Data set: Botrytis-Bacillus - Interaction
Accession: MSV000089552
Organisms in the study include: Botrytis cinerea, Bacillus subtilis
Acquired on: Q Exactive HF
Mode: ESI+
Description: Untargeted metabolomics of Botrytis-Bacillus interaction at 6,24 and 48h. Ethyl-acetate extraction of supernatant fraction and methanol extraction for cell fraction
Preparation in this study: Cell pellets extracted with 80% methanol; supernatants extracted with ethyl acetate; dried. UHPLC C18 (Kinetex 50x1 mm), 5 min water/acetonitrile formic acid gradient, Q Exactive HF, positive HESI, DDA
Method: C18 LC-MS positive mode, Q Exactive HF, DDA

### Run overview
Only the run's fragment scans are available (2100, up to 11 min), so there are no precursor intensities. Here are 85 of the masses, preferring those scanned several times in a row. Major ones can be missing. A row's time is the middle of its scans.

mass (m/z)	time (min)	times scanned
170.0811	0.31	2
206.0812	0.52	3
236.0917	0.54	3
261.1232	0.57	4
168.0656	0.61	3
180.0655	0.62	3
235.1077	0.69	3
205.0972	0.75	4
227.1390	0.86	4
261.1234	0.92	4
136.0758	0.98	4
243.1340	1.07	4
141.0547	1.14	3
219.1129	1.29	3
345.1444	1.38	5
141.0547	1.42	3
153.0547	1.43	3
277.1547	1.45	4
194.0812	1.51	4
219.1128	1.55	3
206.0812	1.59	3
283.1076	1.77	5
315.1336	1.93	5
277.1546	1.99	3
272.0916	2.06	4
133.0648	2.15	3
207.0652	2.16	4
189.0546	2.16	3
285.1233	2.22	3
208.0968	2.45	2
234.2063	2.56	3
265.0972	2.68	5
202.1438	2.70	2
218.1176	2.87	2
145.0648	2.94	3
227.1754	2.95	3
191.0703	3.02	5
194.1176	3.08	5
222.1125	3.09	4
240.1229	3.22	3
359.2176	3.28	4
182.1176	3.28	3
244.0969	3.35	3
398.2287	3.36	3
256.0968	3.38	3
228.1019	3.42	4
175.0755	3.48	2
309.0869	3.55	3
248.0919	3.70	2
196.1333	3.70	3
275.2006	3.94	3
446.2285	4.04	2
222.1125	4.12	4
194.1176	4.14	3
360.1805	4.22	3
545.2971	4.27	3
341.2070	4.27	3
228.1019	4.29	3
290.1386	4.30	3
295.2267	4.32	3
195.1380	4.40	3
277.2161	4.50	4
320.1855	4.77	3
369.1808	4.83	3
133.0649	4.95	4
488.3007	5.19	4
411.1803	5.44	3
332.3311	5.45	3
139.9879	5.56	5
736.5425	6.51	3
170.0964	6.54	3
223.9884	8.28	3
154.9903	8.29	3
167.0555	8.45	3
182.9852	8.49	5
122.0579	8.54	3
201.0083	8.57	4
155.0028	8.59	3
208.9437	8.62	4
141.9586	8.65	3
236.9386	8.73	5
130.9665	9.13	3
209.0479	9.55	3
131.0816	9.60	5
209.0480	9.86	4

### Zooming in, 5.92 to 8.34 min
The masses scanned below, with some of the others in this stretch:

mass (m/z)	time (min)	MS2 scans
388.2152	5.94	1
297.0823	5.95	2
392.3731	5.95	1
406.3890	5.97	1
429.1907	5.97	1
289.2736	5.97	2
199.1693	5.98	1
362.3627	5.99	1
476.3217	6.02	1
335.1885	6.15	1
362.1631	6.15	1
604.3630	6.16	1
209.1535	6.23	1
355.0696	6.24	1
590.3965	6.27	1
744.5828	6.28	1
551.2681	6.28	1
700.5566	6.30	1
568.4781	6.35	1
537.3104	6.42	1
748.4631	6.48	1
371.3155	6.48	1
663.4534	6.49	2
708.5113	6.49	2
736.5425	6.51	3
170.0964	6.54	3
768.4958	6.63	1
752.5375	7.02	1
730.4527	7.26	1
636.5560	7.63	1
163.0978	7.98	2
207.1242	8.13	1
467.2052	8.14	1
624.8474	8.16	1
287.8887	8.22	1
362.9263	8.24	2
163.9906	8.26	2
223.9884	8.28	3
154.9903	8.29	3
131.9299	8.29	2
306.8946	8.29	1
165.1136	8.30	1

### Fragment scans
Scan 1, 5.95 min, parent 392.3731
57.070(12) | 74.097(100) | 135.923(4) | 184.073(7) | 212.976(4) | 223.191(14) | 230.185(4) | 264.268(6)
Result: Best ion formula, uncertain: C22H50NO4+. This scan alone may not settle the call. (p = 0.82).
Peak assignments: m/z 74.097 C4H12N+; m/z 57.070 C4H9+

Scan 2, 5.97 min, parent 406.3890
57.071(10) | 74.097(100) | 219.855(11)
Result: Best ion formula, uncertain: C23H52NO4+. This scan alone may not settle the call. (p = 0.73).
Peak assignments: m/z 74.097 C4H12N+; m/z 57.071 C4H9+

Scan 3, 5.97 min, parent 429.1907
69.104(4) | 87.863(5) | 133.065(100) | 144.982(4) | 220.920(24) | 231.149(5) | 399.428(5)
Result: Composition C24H29O7+; not identified further. This scan alone may not settle the call. (p = 0.91).
Peak assignments: m/z 133.065 C9H9O+

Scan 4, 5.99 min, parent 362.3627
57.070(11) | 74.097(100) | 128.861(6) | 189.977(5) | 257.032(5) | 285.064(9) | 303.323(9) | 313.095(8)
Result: Best ion formula, uncertain: C21H48NO3+. This scan alone may not settle the call. (p = 0.90).
Peak assignments: m/z 57.070 C4H9+

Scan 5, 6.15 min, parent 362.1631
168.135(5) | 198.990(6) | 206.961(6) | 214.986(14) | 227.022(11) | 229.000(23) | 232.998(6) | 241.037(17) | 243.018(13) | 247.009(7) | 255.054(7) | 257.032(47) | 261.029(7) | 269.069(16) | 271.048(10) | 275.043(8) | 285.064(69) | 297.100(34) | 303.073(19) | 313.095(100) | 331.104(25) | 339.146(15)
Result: Likely metal adduct ion. (p = 0.77)

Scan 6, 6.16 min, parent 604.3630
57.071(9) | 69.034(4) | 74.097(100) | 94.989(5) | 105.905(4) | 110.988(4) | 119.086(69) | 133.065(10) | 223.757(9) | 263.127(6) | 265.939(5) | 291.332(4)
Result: Small ions: 119.086 C9H11+, 74.097 C4H12N+.

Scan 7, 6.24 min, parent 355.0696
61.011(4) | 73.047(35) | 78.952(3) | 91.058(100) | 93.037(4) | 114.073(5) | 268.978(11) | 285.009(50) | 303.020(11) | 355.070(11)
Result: Likely siloxane background ion. (p = 0.95)

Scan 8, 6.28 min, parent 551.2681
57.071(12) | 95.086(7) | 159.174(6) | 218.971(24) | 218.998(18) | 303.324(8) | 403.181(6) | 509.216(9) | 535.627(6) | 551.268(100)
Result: Small ions: 159.174 C10H23O+, 95.086 C7H11+.

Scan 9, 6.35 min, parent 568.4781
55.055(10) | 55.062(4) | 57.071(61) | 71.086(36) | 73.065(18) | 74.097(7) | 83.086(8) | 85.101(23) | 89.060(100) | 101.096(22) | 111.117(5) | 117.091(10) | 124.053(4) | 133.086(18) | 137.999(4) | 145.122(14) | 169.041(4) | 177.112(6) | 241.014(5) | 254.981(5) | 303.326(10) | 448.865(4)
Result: [M+NH4]+ of C30H62O8; a weak lead is CCCCCCCCCCCCOCCOCCOCCOCCOCCOCCOCCOCCCC or something close to it. (p = 0.59).
Peak assignments: m/z 145.122 C8H17O2+; m/z 117.091 C6H13O2+; m/z 111.117 C8H15+; m/z 101.096 C6H13O+; m/z 85.101 C6H13+; m/z 83.086 C6H11+; m/z 73.065 C4H9O+; m/z 71.086 C5H11+; m/z 57.071 C4H9+; m/z 55.055 C4H7+

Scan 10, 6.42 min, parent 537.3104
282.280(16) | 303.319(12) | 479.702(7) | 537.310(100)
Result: Best ion formula, uncertain: C31H47NaO4P+. This ion alone may not settle the call.

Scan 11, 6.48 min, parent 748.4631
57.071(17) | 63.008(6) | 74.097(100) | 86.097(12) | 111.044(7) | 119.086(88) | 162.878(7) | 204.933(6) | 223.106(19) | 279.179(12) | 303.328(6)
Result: Small ions: 119.086 C9H11+, 111.044 C6H7O2+, 86.097 C5H12N+, 74.097 C4H12N+.

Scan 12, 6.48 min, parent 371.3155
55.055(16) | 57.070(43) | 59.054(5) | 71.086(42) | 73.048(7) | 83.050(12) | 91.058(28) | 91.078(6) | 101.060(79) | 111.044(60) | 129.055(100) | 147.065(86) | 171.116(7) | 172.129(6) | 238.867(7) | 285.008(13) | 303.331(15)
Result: Likely Di(2-ethylhexyl) adipate, CCCCC(CC)COC(=O)CCCCC(=O)OCC(CC)CCCC (C22H42O4, [M+H]+). (p = 0.87).
Possible structures for C22H42O4 [M+H]+ (probability): Di(2-ethylhexyl) adipate, CCCCC(CC)COC(=O)CCCCC(=O)OCC(CC)CCCC 87%; not listed 13%
Peak assignments: m/z 147.065 C6H11O4+; m/z 129.055 C6H9O3+; m/z 111.044 C6H7O2+; m/z 101.060 C5H9O2+; m/z 83.050 C5H7O+; m/z 71.086 C5H11+; m/z 57.070 C4H9+ (piece *CCCC); m/z 55.055 C4H7+

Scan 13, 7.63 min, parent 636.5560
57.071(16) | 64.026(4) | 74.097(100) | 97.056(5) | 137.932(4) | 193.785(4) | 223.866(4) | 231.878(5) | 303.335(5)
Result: Best ion formula, uncertain: C39H74NO5+. This scan alone may not settle the call. (p = 0.69).
Peak assignments: m/z 57.071 C4H9+

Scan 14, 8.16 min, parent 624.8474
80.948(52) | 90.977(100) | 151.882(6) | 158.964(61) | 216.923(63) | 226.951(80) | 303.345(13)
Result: Likely inorganic or metal-containing ion. (p = 0.80)

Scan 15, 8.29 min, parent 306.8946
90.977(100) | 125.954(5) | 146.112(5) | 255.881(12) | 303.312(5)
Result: Likely inorganic or metal-containing ion. (p = 0.65)

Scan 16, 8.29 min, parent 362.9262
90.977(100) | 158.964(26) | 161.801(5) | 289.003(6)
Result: Likely salt cluster ion. (p = 0.65)

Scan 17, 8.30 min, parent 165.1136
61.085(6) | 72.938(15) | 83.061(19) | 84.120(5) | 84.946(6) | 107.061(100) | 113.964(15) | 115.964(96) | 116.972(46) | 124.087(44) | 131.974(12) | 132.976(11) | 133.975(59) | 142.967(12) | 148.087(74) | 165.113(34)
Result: Best ion formula, uncertain: C8H13N4+.

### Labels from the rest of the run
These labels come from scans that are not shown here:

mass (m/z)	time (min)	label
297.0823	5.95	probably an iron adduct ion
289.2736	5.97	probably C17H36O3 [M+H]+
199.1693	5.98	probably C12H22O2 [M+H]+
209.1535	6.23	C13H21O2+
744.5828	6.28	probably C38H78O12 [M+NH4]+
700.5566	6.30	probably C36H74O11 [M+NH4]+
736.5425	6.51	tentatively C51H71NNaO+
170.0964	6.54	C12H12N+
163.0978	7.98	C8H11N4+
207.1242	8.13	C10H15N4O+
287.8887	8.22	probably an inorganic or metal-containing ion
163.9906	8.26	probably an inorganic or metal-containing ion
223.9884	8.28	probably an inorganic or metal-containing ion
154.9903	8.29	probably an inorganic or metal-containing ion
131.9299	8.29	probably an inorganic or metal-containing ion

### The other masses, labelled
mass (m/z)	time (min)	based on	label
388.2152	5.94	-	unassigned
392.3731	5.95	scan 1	tentatively C22H50NO4+
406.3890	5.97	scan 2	tentatively C23H52NO4+
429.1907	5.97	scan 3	probably C24H29O7+
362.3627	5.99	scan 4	tentatively C21H48NO3+
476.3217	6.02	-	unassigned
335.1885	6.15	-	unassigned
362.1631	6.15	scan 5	probably a metal adduct ion
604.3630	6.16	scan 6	unassigned
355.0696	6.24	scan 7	probably a siloxane background ion
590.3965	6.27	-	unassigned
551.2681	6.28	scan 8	unassigned
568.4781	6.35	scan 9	tentatively CCCCCCCCCCCCOCCOCCOCCOCCOCCOCCOCCOCCCC or an isomer, C30H62O8 [M+NH4]+, usually a lab contaminant
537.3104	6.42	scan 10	tentatively C31H47NaO4P+
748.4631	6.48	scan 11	unassigned
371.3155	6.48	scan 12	likely Di(2-ethylhexyl) adipate, C22H42O4 [M+H]+, usually a lab contaminant
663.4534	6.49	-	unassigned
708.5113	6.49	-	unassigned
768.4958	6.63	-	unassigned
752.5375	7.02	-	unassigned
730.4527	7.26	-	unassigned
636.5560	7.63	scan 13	tentatively C39H74NO5+
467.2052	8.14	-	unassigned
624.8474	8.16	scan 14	probably an inorganic or metal-containing ion
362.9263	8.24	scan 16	probably a salt cluster ion
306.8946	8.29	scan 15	probably an inorganic or metal-containing ion
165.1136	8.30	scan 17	tentatively C8H13N4+